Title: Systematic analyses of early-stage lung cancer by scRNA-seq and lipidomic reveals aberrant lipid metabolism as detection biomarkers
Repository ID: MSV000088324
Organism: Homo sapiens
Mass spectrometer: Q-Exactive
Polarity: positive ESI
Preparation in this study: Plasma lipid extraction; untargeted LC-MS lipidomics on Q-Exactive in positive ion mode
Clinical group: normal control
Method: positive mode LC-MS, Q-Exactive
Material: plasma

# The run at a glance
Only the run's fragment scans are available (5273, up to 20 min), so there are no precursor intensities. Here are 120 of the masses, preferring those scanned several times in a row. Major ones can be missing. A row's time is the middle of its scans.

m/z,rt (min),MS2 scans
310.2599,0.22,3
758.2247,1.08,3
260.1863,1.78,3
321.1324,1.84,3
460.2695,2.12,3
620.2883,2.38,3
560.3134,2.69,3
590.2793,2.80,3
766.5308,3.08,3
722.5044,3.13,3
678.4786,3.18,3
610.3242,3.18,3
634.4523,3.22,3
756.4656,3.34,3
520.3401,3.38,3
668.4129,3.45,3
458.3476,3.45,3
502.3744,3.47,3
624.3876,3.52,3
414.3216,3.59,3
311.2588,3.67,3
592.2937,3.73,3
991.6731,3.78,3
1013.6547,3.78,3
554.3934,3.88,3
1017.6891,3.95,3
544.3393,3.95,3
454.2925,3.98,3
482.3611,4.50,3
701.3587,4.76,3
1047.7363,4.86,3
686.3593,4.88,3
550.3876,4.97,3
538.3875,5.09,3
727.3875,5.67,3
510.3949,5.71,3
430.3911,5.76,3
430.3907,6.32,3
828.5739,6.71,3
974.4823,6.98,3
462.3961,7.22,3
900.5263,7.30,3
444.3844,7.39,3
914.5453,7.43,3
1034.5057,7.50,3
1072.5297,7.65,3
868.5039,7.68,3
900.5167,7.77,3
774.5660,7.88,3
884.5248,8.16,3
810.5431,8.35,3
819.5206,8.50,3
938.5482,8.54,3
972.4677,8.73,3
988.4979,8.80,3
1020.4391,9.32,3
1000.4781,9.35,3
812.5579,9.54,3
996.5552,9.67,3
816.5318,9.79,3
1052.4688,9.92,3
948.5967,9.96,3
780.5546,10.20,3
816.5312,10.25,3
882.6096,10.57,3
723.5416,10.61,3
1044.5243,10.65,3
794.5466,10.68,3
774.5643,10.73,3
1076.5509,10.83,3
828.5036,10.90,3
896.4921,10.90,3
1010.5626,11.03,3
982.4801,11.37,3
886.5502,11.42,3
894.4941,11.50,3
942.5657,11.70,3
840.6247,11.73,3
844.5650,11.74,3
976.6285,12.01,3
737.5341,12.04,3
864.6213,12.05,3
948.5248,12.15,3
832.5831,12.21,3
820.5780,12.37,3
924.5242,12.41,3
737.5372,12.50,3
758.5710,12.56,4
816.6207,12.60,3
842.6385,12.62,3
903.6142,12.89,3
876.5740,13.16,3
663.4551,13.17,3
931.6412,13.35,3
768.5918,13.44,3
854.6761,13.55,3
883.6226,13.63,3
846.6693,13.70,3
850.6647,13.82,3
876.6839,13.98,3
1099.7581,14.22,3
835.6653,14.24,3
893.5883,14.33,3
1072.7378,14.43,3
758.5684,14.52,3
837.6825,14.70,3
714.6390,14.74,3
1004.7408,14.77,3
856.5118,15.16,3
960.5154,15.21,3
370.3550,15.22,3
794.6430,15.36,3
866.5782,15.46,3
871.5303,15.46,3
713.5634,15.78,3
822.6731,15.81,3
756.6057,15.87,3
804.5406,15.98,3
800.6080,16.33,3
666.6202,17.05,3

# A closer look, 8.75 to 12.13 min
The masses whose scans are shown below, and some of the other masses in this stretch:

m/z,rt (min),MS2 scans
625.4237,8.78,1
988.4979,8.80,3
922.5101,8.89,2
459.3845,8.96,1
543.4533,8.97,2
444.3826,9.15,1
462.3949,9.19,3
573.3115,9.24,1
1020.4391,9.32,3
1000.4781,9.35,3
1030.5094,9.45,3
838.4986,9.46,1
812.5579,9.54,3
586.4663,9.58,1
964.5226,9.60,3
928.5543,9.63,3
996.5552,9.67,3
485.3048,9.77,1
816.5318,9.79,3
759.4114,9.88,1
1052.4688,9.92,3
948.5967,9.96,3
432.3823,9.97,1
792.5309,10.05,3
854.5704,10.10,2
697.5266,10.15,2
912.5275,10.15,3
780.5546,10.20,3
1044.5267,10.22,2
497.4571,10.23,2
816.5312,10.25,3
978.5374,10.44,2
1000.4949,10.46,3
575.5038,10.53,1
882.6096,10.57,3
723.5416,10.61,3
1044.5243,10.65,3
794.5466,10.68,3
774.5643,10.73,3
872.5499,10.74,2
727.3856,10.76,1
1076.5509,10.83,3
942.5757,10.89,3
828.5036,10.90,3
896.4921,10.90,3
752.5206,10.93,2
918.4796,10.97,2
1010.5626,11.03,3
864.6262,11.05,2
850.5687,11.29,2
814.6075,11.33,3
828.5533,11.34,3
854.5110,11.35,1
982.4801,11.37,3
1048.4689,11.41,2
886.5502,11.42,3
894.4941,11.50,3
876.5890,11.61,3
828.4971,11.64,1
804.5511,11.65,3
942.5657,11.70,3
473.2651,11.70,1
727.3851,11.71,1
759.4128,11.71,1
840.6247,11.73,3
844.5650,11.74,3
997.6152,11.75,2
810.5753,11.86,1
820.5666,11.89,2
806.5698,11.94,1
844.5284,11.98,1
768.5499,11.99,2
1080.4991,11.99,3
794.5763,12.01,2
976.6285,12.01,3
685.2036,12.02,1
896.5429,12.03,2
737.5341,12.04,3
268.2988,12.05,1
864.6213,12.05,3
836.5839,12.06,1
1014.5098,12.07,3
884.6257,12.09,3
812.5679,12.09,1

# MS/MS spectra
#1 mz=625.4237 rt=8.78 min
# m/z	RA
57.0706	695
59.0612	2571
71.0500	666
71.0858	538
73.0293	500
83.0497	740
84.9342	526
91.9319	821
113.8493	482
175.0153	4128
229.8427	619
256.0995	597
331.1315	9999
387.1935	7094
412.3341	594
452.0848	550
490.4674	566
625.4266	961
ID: Low-mass fragments fit 71.0858 C5H11+, 59.0612 C2H7N2+, 57.0706 C4H9+. No formula scored well. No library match.

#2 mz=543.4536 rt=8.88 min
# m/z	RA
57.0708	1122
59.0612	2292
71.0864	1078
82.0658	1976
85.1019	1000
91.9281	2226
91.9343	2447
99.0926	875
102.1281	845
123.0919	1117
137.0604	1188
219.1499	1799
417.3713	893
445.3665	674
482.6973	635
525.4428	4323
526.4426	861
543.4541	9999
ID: Precursor loses H2O to 525.4428. Low-mass fragments fit 102.1281 C6H16N+, 99.0926 C5H11N2+, 85.1019 C6H13+, 82.0658 C5H8N+, 71.0864 C5H11+, 59.0612 C2H7N2+, 57.0708 C4H9+. No formula scored well. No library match.

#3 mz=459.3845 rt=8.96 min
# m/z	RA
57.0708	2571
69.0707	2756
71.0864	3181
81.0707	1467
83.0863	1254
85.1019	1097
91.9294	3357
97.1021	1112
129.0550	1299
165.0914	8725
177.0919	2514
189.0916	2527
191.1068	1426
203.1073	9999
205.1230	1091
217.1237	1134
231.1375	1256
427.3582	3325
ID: Ion formula C30H51O3+; adduct and structure open. A better scan would help confirm this. (p = 0.97).
Peak formulas, by exact mass: 57.0708 = C4H9+; 69.0707 = C5H9+; 71.0864 = C5H11+; 81.0707 = C6H9+; 83.0863 = C6H11+; 85.1019 = C6H13+; 97.1021 = C7H13+; 129.0550 = C6H9O3+; 165.0914 = C10H13O2+; 177.0919 = C11H13O2+; 189.0916 = C12H13O2+; 191.1068 = C12H15O2+; 203.1073 = C13H15O2+; 205.1230 = C13H17O2+; 217.1237 = C14H17O2+; 427.3582 = C29H47O2+ (loss of CH4O)

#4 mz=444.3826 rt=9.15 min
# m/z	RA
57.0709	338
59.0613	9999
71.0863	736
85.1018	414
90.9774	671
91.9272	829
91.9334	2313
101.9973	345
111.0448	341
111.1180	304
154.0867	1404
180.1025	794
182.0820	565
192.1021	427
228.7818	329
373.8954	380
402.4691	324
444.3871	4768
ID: Ion formula probably C29H50NO2+. Another ion of the same compound would help confirm this. Some main peaks are unassigned, so the spectrum may be mixed.

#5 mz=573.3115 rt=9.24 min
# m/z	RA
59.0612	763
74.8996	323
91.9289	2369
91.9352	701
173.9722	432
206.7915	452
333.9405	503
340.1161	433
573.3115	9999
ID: Ion formula probably C34H47NaO4P+. Another ion of the same compound would help confirm this.

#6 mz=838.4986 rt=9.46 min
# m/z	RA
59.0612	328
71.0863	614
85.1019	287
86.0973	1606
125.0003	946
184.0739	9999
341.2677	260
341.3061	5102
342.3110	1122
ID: Low-mass fragments fit 86.0973 C5H12N+, 71.0863 C5H11+. No formula scored well. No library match.

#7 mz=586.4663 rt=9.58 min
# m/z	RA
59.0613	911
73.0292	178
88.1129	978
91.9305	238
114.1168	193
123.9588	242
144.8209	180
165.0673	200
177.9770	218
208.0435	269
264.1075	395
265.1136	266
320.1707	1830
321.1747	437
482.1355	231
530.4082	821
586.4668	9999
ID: Precursor loses C4H8 to 530.4082. Low-mass fragments fit 88.1129 C5H14N+, 73.0292 C3H5O2+, 59.0613 C2H7N2+. No formula scored well. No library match.

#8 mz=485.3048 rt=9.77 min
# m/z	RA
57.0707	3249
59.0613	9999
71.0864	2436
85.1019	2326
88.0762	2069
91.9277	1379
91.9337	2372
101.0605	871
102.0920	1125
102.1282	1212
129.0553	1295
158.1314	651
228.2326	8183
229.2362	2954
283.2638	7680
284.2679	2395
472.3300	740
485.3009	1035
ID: Low-mass fragments fit 102.1282 C6H16N+, 88.0762 C4H10NO+, 85.1019 C6H13+, 71.0864 C5H11+, 59.0613 C2H7N2+, 57.0707 C4H9+. Tentative formulas, best first: C25H45N2O5S+, score 0.10. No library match.

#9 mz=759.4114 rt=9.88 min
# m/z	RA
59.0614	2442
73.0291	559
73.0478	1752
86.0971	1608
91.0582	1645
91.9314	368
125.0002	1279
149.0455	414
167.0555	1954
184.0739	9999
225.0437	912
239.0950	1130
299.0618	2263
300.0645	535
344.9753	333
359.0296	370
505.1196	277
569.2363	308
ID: Low-mass fragments fit 86.0971 C5H12N+, 73.0291 C3H5O2+, 59.0614 C2H7N2+. No formula scored well. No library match.

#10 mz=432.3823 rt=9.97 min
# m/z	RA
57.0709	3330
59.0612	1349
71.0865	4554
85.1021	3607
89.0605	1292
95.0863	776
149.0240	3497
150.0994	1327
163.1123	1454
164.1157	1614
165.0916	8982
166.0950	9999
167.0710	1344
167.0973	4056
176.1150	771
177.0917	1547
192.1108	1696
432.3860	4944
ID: Low-mass fragments fit 95.0863 C7H11+, 89.0605 C4H9O2+, 85.1021 C6H13+, 71.0865 C5H11+, 59.0612 C2H7N2+, 57.0709 C4H9+. No formula scored well. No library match.

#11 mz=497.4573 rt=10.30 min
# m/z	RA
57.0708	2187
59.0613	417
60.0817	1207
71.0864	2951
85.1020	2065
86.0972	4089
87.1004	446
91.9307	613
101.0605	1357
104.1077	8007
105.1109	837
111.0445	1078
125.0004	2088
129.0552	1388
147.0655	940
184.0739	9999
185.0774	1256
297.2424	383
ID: Low-mass fragments fit 104.1077 C5H14NO+, 86.0972 C5H12N+, 85.1020 C6H13+, 71.0864 C5H11+, 60.0817 C3H10N+, 57.0708 C4H9+. Possible markers: 104.1077 (choline). No formula scored well. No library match.

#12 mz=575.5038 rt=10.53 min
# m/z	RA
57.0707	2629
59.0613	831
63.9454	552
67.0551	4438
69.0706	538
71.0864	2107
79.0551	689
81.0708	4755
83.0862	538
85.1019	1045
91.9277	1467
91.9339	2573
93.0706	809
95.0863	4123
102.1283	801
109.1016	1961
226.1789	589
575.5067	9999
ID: Ion formula probably C37H67O4+. This spectrum alone may not be enough to confirm it. (p = 0.56).
Peak formulas, by exact mass: 57.0707 = C4H9+; 67.0551 = C5H7+; 69.0706 = C5H9+; 71.0864 = C5H11+; 79.0551 = C6H7+; 81.0708 = C6H9+; 83.0862 = C6H11+; 85.1019 = C6H13+; 93.0706 = C7H9+; 95.0863 = C7H11+; 109.1016 = C8H13+; 575.5067 = precursor

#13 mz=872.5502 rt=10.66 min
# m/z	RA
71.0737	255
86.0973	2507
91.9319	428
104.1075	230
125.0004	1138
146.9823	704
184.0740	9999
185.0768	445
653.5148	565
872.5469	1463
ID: Ion formula probably C47H80NNaO10P+. Another ion of the same compound would help confirm this. (p = 0.65).
Peak formulas, by exact mass: 86.0973 = C5H12N+; 146.9823 = C2H5NaO4P+; 872.5469 = precursor

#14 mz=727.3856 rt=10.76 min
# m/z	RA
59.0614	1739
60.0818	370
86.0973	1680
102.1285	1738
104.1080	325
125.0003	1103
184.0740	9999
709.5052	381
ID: Low-mass fragments fit 102.1285 C6H16N+, 86.0973 C5H12N+, 59.0614 C2H7N2+. No formula scored well. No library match.

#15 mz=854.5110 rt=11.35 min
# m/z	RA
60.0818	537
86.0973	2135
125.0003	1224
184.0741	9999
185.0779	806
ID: Low-mass fragments fit 86.0973 C5H12N+, 60.0818 C3H10N+. No formula scored well. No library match.

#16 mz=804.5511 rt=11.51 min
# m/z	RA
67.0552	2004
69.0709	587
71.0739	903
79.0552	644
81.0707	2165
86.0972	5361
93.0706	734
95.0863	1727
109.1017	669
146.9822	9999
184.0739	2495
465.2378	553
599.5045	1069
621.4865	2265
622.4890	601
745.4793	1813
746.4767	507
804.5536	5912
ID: Tentatively the lipid PC 36:4 (C44H80NO8P, [M+Na]+). (p = 0.60).
Peak formulas, by exact mass: 67.0552 = C5H7+; 69.0709 = C5H9+; 79.0552 = C6H7+; 81.0707 = C6H9+; 86.0972 = C5H12N+; 93.0706 = C7H9+; 95.0863 = C7H11+; 109.1017 = C8H13+; 146.9822 = C2H5NaO4P+; 465.2378 = C23H39NaO6P+; 745.4793 = C41H71NaO8P+ (loss of C3H9N); 746.4767 = C40H70NNaO8P+ (loss of C4H10); 804.5536 = precursor

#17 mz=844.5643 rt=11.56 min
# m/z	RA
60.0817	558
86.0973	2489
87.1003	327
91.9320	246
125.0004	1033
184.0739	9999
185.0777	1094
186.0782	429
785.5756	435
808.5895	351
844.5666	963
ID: Low-mass fragments fit 86.0973 C5H12N+, 60.0817 C3H10N+. No formula scored well. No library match.

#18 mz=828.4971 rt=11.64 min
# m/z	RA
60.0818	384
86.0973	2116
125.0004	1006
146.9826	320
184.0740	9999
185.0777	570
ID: Ion formula probably C45H76KNO8P+.
Peak formulas, by exact mass: 86.0973 = C5H12N+

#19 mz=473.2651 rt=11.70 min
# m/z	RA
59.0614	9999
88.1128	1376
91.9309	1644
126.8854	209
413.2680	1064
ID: Low-mass fragments fit 88.1128 C5H14N+, 59.0614 C2H7N2+. Tentative formulas, best first: C26H37N2O6+, score 0.12. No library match.

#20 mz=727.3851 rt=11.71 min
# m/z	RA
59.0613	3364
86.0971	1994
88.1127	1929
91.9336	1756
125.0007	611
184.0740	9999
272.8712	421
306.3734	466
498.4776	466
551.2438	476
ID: Low-mass fragments fit 88.1127 C5H14N+, 86.0971 C5H12N+, 59.0613 C2H7N2+. No formula scored well. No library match.

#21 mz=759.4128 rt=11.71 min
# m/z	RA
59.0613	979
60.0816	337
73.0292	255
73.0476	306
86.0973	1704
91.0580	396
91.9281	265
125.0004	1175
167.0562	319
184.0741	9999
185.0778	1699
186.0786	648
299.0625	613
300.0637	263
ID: Low-mass fragments fit 86.0973 C5H12N+, 59.0613 C2H7N2+. No formula scored well. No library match.

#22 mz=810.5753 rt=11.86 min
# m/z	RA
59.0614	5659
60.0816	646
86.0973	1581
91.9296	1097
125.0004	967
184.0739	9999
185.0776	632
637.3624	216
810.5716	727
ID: Low-mass fragments fit 86.0973 C5H12N+, 60.0816 C3H10N+, 59.0614 C2H7N2+. No formula scored well. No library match.

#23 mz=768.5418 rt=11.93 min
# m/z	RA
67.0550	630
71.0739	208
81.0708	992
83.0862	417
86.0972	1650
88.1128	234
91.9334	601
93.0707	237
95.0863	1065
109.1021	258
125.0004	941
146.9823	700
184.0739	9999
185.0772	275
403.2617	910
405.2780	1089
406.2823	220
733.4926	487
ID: Low-mass fragments fit 95.0863 C7H11+, 86.0972 C5H12N+, 81.0708 C6H9+, 67.0550 C5H7+. No formula scored well. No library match.

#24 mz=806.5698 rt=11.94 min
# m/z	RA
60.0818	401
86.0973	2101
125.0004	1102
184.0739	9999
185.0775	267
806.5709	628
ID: phosphatidylcholine; PC 38:6; C46H80NO8P; [M+H]+. Only the total of carbons and double bonds is known.
Peak formulas, by exact mass: 60.0818 = C3H10N+; 86.0973 = C5H12N+; 125.0004 = C2H6O4P+; 806.5709 = precursor

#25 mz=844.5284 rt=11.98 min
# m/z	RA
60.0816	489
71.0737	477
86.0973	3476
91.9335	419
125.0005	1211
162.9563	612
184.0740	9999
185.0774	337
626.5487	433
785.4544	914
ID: Comes out with scan 24, and the two masses fit one molecule, C46H80NO8P, as [M+H]+ there and [M+K]+ here. Probably PC 38:6, C46H80NO8P, as [M+K]+. Another ion of the same compound would help confirm this. (p = 0.76).
Peak formulas, by exact mass: 60.0816 = C3H10N+; 86.0973 = C5H12N+; 162.9563 = C2H5KO4P+; 785.4544 = C43H71KO8P+ (loss of C3H9N)

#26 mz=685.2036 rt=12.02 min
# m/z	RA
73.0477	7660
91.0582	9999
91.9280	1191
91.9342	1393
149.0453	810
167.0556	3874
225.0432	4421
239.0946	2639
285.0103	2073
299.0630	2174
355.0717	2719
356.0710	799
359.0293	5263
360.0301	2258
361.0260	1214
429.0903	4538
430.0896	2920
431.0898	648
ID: Reads as siloxane background ion. (p = 0.95)

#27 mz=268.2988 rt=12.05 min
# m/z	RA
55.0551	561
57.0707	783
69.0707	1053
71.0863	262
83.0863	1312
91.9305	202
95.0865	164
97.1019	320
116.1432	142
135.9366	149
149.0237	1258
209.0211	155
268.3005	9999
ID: [M+H]+ of C18H37N; a weak lead is 2-dodecyl-6-methylpiperidine, CCCCCCCCCCCCC1CCCC(C)N1 or something close to it. (p = 0.51).
Candidates for C18H37N [M+H]+, with the chance of each: 2-dodecyl-6-methylpiperidine, CCCCCCCCCCCCC1CCCC(C)N1: 0.25; Oleylamine, CCCCCCCCC=CCCCCCCCCN: 0.13; not listed: 0.62
Peak formulas, by exact mass: 55.0551 = C4H7+; 57.0707 = C4H9+; 69.0707 = C5H9+ (loss of C13H29N); 71.0863 = C5H11+ (loss of C13H27N); 83.0863 = C6H11+ (loss of C12H27N); 95.0865 = C7H11+; 97.1019 = C7H13+ (loss of C11H25N); 116.1432 = C7H18N+ (loss of C11H20); 268.3005 = precursor

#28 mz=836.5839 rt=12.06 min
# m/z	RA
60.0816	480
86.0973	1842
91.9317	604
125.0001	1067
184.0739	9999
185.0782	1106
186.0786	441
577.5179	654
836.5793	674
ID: Ion formula probably C47H83NO9P+.
Peak formulas, by exact mass: 60.0816 = C3H10N+; 86.0973 = C5H12N+; 125.0001 = C2H6O4P+; 836.5793 = precursor

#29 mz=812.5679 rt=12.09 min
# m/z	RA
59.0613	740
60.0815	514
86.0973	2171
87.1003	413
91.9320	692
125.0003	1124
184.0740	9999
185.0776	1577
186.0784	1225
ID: Low-mass fragments fit 86.0973 C5H12N+, 60.0815 C3H10N+, 59.0613 C2H7N2+. No formula scored well. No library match.

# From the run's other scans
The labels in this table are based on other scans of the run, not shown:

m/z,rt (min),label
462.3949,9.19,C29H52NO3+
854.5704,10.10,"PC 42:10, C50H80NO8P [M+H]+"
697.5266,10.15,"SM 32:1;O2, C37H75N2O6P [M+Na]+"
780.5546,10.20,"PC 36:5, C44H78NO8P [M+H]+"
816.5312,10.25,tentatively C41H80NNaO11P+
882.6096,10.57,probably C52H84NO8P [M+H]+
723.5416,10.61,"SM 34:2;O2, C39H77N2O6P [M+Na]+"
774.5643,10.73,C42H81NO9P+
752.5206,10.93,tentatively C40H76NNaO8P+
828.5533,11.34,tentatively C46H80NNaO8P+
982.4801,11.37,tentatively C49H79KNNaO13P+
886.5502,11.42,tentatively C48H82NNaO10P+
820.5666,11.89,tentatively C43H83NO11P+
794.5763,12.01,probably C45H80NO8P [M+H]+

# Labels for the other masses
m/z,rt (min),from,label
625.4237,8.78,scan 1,unassigned
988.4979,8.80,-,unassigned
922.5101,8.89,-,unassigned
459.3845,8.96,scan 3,probably C30H51O3+
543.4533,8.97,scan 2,unassigned
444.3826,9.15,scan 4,tentatively C29H50NO2+ (the spectrum may be mixed)
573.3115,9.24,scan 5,tentatively C34H47NaO4P+
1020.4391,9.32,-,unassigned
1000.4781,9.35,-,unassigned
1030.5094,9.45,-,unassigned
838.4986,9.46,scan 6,unassigned
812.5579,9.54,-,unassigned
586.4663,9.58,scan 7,unassigned
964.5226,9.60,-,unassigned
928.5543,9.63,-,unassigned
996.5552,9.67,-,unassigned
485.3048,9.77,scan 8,unassigned
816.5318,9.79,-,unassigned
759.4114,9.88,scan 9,unassigned
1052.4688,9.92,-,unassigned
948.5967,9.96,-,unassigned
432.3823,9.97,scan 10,unassigned
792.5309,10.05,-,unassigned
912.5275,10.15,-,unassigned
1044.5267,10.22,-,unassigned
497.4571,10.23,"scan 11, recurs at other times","unassigned (perhaps background, or a peak's tail)"
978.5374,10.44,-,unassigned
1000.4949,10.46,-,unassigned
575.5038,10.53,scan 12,tentatively C37H67O4+
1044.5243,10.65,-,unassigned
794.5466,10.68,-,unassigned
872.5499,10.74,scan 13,tentatively C47H80NNaO10P+
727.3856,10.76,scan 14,unassigned
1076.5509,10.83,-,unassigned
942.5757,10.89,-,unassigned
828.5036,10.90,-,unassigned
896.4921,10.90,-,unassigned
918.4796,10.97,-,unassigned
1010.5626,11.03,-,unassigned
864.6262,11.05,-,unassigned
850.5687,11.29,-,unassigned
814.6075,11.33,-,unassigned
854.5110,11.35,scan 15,unassigned
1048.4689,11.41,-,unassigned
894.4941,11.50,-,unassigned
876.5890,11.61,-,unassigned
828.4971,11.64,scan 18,tentatively C45H76KNO8P+
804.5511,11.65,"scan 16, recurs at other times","tentatively PC 36:4, C44H80NO8P [M+Na]+ (perhaps background, or a peak's tail)"
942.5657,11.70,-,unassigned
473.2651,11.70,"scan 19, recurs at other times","unassigned (perhaps background, or a peak's tail)"
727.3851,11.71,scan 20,unassigned
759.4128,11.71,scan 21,unassigned
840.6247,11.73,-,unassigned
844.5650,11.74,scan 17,unassigned
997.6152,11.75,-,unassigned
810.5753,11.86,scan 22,unassigned
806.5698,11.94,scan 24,"PC 38:6, C46H80NO8P [M+H]+"
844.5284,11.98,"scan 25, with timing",probably [M+K]+ of the molecule that gives 806.5698 (PC 38:6)
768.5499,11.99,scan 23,unassigned
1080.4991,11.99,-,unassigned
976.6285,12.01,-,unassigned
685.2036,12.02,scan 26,probably a siloxane background ion
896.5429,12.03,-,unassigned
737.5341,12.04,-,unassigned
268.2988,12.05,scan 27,"tentatively 2-dodecyl-6-methylpiperidine or an isomer, C18H37N [M+H]+"
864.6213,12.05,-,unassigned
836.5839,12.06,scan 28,tentatively C47H83NO9P+
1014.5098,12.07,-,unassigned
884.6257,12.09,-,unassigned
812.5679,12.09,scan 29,unassigned

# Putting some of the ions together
- At 11.94 min, 2 masses probably come from one molecule, PC 38:6 (C46H80NO8P): 806.5698 [M+H]+ and 844.5284 [M+K]+.